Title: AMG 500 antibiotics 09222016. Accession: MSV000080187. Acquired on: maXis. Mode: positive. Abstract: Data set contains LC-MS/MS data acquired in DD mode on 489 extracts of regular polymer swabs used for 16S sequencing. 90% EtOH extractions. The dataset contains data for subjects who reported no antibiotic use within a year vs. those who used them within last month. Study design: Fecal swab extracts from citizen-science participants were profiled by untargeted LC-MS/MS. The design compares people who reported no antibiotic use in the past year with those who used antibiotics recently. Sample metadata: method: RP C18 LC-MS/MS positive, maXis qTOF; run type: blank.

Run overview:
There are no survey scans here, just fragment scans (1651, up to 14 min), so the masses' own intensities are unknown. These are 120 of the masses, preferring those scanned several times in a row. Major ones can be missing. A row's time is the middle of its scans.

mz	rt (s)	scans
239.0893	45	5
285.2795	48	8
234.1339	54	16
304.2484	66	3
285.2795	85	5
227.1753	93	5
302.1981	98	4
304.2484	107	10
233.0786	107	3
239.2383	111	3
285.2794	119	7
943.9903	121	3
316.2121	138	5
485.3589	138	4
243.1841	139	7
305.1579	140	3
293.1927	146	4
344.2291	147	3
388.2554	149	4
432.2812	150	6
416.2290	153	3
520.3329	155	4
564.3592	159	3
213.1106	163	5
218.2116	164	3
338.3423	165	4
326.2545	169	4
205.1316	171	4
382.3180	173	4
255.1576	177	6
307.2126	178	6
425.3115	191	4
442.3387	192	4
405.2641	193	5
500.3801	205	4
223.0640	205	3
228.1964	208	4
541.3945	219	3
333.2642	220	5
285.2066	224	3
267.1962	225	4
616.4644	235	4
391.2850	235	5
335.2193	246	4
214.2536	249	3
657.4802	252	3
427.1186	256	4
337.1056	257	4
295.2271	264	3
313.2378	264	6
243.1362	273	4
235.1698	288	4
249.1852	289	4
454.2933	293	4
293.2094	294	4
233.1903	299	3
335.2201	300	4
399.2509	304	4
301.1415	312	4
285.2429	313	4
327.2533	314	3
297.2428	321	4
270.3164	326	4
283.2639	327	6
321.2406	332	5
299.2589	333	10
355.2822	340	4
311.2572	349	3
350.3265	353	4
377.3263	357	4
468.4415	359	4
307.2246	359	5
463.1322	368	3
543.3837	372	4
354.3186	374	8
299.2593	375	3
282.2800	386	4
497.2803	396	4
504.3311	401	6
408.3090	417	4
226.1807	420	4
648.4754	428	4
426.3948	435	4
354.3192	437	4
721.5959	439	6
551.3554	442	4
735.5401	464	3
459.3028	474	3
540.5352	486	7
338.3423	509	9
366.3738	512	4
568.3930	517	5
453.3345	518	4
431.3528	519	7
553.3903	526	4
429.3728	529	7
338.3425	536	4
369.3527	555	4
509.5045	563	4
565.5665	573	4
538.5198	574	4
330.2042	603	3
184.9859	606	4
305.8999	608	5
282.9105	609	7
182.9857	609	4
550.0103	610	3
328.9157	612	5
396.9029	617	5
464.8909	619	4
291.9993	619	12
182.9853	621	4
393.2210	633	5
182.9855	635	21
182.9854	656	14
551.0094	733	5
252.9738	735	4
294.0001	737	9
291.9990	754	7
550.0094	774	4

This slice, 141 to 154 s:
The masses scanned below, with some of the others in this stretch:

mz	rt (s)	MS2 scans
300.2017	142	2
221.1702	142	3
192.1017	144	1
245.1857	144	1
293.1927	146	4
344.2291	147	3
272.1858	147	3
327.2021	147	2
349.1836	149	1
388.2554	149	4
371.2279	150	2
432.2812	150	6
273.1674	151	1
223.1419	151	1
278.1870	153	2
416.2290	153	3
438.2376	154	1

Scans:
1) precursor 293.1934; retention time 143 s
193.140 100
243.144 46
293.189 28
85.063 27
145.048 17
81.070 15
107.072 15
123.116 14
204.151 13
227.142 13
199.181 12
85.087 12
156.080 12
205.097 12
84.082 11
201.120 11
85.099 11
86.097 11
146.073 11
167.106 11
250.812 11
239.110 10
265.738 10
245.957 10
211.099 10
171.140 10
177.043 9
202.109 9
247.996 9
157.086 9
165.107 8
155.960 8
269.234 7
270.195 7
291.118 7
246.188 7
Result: By mass alone: 86.097 C5H12N+, 84.082 C5H10N+, 81.070 C6H9+.

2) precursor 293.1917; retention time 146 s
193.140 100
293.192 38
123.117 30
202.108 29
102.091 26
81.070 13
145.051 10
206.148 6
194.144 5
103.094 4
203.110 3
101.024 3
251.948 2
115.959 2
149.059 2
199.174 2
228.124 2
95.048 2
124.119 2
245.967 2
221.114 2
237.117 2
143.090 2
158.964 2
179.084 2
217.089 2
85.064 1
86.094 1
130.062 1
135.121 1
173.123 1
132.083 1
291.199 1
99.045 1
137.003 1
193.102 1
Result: By mass alone: 123.117 C9H15+, 81.070 C6H9+.

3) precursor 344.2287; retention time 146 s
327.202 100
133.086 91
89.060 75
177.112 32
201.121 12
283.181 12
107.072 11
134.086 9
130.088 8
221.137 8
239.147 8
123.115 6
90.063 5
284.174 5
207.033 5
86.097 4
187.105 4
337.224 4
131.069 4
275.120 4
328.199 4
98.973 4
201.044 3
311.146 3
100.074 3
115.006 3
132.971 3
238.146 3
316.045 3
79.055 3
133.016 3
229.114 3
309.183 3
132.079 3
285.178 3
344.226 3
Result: Tentatively heptaethylene glycol, OCCOCCOCCOCCOCCOCCOCCO (C14H30O8, [M+NH4]+). Likely class: Organooxygen compounds.
Structure candidates for C14H30O8 [M+NH4]+, most likely first:
heptaethylene glycol, OCCOCCOCCOCCOCCOCCOCCO 0.51
none of these 0.49
Peak formulas, by exact mass:
m/z 89.060 C4H9O2+
m/z 133.086 C6H13O3+
m/z 177.112 C8H17O4+
m/z 239.147 C10H23O6+
m/z 327.202 C14H31O8+ loss of NH3
m/z 344.226 precursor

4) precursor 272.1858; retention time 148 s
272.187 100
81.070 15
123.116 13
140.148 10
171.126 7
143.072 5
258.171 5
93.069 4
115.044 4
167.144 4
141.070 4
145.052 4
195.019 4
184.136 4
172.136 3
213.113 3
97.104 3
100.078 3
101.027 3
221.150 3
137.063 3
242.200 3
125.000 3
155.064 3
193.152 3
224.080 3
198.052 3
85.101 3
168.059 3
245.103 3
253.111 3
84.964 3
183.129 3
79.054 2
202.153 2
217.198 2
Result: Best ion formula, uncertain: C14H26NO4+.

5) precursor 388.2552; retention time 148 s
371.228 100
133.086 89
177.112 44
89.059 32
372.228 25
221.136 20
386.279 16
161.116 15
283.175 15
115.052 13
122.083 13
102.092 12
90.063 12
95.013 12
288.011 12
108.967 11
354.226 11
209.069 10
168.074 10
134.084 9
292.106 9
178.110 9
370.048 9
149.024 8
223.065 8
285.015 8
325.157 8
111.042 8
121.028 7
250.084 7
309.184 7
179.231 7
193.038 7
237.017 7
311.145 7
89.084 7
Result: Likely Octaethylene glycol, OCCOCCOCCOCCOCCOCCOCCOCCO (C16H34O9, [M+NH4]+). This scan alone may not settle the call.
Structure candidates for C16H34O9 [M+NH4]+, most likely first:
Octaethylene glycol, OCCOCCOCCOCCOCCOCCOCCOCCO 0.73
none of these 0.27
Peak formulas, by exact mass:
m/z 89.059 C4H9O2+ from *CCOCCO
m/z 95.013 C5H3O2+
m/z 121.028 C7H5O2+
m/z 133.086 C6H13O3+ from *CCOCCOCCO
m/z 161.116 C8H17O3+
m/z 177.112 C8H17O4+ from *CCOCCOCCOCCO
m/z 283.175 C12H27O7+ from *OCCOCCOCCOCCOCCOCCO
m/z 371.228 C16H35O9+ loss of NH3

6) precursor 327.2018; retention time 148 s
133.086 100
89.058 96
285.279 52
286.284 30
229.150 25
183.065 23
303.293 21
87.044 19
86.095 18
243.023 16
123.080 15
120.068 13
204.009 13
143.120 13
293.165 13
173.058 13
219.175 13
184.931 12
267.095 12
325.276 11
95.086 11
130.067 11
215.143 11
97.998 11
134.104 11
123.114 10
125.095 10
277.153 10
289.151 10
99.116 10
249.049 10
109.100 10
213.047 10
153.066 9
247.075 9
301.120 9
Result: Appears at about the same time as scan 3, and the two masses fit one molecule, C14H30O8, as [M+NH4]+ there and [M+H]+ here. Without that clue: By mass alone: 99.116 C7H15+, 95.086 C7H11+, 87.044 C4H7O2+, 86.095 C5H12N+. Possible markers: 86.095 (leucine or isoleucine immonium).

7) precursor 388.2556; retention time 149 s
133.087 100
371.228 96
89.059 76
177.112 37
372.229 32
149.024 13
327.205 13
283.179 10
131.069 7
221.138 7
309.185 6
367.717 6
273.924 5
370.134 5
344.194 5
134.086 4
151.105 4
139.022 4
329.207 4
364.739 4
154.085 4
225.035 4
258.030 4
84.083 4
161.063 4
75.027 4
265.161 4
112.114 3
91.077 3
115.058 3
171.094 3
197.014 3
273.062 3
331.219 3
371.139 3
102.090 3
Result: Likely Octaethylene glycol, OCCOCCOCCOCCOCCOCCOCCOCCO (C16H34O9, [M+NH4]+). Likely class: Organooxygen compounds.
Structure candidates for C16H34O9 [M+NH4]+, most likely first:
Octaethylene glycol, OCCOCCOCCOCCOCCOCCOCCOCCO 0.87
none of these 0.13
Peak formulas, by exact mass:
m/z 89.059 C4H9O2+ from *CCOCCO
m/z 133.087 C6H13O3+ from *CCOCCOCCO
m/z 149.024 C8H5O3+
m/z 177.112 C8H17O4+ from *CCOCCOCCOCCO
m/z 371.228 C16H35O9+ loss of NH3

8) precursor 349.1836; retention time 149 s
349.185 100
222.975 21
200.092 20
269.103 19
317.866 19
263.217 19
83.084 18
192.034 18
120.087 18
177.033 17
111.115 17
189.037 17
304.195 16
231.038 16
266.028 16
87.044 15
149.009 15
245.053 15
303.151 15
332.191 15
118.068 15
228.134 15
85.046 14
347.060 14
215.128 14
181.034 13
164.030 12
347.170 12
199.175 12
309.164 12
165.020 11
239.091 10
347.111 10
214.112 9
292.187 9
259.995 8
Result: Appears at about the same time as scan 3, and together they fit one molecule, C14H30O8, as [M+NH4]+ there and [M+Na]+ here. So this ion is probably C14H30NaO8+.

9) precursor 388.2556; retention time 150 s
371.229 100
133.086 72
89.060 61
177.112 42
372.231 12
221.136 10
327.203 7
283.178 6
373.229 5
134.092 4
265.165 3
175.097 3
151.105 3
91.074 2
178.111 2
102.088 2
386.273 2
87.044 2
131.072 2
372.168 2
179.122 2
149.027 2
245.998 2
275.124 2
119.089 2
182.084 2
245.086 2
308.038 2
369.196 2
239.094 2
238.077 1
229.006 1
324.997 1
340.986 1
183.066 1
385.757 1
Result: Likely Octaethylene glycol, OCCOCCOCCOCCOCCOCCOCCOCCO (C16H34O9, [M+NH4]+). Likely class: Organooxygen compounds.
Structure candidates for C16H34O9 [M+NH4]+, most likely first:
Octaethylene glycol, OCCOCCOCCOCCOCCOCCOCCOCCO 0.90
none of these 0.10
Peak formulas, by exact mass:
m/z 89.060 C4H9O2+ from *CCOCCO
m/z 133.086 C6H13O3+ from *CCOCCOCCO
m/z 177.112 C8H17O4+ from *CCOCCOCCOCCO
m/z 327.203 C14H31O8+ from *OCCOCCOCCOCCOCCOCCOCCO
m/z 371.229 C16H35O9+ loss of NH3

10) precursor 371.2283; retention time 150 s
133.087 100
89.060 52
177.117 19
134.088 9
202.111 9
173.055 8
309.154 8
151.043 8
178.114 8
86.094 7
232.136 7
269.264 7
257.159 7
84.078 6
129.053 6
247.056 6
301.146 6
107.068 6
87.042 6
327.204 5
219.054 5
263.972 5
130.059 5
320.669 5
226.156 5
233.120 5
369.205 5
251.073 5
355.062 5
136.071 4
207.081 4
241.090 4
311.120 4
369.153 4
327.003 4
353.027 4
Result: Comes out with scan 5, and together they fit one molecule, C16H34O9, as [M+NH4]+ there and [M+H]+ here. That would make the ion C16H35O9+.

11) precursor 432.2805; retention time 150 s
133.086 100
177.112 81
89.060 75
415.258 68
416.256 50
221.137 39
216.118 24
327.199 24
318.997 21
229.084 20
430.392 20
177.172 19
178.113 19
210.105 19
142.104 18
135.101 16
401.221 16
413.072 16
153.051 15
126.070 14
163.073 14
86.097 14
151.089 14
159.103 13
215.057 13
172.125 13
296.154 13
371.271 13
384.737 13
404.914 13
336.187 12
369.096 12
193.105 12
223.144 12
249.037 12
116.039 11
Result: Best ion formula, uncertain: C18H42NO10+.

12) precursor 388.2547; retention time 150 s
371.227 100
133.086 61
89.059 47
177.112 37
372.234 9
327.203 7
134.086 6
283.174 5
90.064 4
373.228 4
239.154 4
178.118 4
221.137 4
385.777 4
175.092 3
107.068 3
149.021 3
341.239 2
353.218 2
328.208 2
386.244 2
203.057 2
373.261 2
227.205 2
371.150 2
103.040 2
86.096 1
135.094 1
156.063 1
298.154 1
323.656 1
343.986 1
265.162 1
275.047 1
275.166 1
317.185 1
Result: Likely Octaethylene glycol, OCCOCCOCCOCCOCCOCCOCCOCCO (C16H34O9, [M+NH4]+). Likely class: Organooxygen compounds.
Structure candidates for C16H34O9 [M+NH4]+, most likely first:
Octaethylene glycol, OCCOCCOCCOCCOCCOCCOCCOCCO 0.89
none of these 0.11
Peak formulas, by exact mass:
m/z 89.059 C4H9O2+ from *CCOCCO
m/z 133.086 C6H13O3+ from *CCOCCOCCO
m/z 177.112 C8H17O4+ from *CCOCCOCCOCCO
m/z 283.174 C12H27O7+ from *OCCOCCOCCOCCOCCOCCO
m/z 327.203 C14H31O8+ from *OCCOCCOCCOCCOCCOCCOCCO
m/z 371.227 C16H35O9+ loss of NH3

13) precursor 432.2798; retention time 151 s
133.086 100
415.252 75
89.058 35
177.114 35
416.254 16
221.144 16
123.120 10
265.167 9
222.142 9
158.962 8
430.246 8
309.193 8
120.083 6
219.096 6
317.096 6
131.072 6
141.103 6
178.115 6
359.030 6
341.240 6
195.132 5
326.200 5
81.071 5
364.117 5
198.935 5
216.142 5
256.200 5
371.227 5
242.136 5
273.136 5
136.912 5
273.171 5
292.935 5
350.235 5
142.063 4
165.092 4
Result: Best ion formula, uncertain: C18H42NO10+.
Peak formulas, by exact mass:
m/z 133.086 C6H13O3+
m/z 165.092 C10H13O2+
m/z 177.114 C11H15NO+•
m/z 371.227 C16H35O9+ loss of C2H7NO
m/z 415.252 C18H39O10+ loss of NH3

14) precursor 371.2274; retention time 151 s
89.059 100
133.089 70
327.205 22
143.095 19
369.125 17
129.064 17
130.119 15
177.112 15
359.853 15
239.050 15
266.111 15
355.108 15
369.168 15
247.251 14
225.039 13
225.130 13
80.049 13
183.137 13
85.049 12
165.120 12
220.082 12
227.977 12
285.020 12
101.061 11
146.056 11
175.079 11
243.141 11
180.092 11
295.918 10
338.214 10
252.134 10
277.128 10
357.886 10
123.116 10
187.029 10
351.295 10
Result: Elutes with scan 5, and the two masses fit one molecule, C16H34O9, as [M+NH4]+ there and [M+H]+ here. That would make the ion C16H35O9+.

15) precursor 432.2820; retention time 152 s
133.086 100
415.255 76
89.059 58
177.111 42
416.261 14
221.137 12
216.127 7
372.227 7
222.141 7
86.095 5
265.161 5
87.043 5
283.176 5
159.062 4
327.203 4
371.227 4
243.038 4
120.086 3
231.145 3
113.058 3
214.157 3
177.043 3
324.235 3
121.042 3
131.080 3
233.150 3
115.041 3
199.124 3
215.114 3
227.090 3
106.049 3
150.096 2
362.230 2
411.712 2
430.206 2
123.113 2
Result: Likely Nonaethylene glycol, OCCOCCOCCOCCOCCOCCOCCOCCOCCO (C18H38O10, [M+NH4]+). Likely class: Organooxygen compounds.
Structure candidates for C18H38O10 [M+NH4]+, most likely first:
Nonaethylene glycol, OCCOCCOCCOCCOCCOCCOCCOCCOCCO 0.83
none of these 0.17
Peak formulas, by exact mass:
m/z 89.059 C4H9O2+ from *CCOCCO
m/z 133.086 C6H13O3+ from *CCOCCOCCO
m/z 221.137 C10H21O5+ from *CCOCCOCCOCCOCCO
m/z 283.176 C12H27O7+ from *OCCOCCOCCOCCOCCOCCO
m/z 327.203 C14H31O8+ from *OCCOCCOCCOCCOCCOCCOCCO
m/z 415.255 C18H39O10+ loss of NH3

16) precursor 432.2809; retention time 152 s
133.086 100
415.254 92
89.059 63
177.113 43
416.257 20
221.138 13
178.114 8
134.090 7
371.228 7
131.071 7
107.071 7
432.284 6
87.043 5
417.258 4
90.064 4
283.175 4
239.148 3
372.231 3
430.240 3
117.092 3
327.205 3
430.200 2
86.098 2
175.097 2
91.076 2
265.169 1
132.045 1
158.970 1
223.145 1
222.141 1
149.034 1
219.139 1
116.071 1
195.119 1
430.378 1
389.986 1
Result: Likely Nonaethylene glycol, OCCOCCOCCOCCOCCOCCOCCOCCOCCO (C18H38O10, [M+NH4]+). Likely class: Organooxygen compounds.
Structure candidates for C18H38O10 [M+NH4]+, most likely first:
Nonaethylene glycol, OCCOCCOCCOCCOCCOCCOCCOCCOCCO 0.85
none of these 0.15
Peak formulas, by exact mass:
m/z 87.043 C4H7O2+
m/z 89.059 C4H9O2+ from *CCOCCO
m/z 107.071 C4H11O3+ from *OCCOCCO
m/z 131.071 C6H11O3+
m/z 133.086 C6H13O3+ from *CCOCCOCCO
m/z 177.113 C8H17O4+ from *CCOCCOCCOCCO
m/z 221.138 C10H21O5+ from *CCOCCOCCOCCOCCO
m/z 371.228 C16H35O9+ from *OCCOCCOCCOCCOCCOCCOCCOCCO
m/z 415.254 C18H39O10+ loss of NH3
m/z 432.284 precursor

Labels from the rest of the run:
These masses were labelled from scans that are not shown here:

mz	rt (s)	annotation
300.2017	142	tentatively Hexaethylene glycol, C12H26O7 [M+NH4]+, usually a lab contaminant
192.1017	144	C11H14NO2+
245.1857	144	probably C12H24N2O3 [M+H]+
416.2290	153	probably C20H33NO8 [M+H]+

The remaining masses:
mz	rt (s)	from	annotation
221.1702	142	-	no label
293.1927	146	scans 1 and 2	no label
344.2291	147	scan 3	tentatively heptaethylene glycol, C14H30O8 [M+NH4]+, usually a lab contaminant
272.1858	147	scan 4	tentatively C14H26NO4+
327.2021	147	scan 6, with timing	probably [M+H]+ of the molecule that gives 344.2291 (tentatively heptaethylene glycol), usually a lab contaminant
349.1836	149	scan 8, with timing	probably [M+Na]+ of the molecule that gives 344.2291 (tentatively heptaethylene glycol), usually a lab contaminant
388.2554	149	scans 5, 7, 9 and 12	likely Octaethylene glycol, C16H34O9 [M+NH4]+, usually a lab contaminant
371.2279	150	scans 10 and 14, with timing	probably [M+H]+ of the molecule that gives 388.2554 (likely Octaethylene glycol), usually a lab contaminant
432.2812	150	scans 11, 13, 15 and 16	likely Nonaethylene glycol, C18H38O10 [M+NH4]+, usually a lab contaminant
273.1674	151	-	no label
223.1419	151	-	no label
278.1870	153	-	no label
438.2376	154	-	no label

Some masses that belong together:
- At 147 s, 3 masses probably come from one molecule, tentatively heptaethylene glycol (C14H30O8), usually a lab contaminant: 344.2291 [M+NH4]+, 327.2021 [M+H]+ and 349.1836 [M+Na]+.
- At 149 s, 2 masses probably come from one molecule, likely Octaethylene glycol (C16H34O9), usually a lab contaminant: 388.2554 [M+NH4]+ and 371.2279 [M+H]+.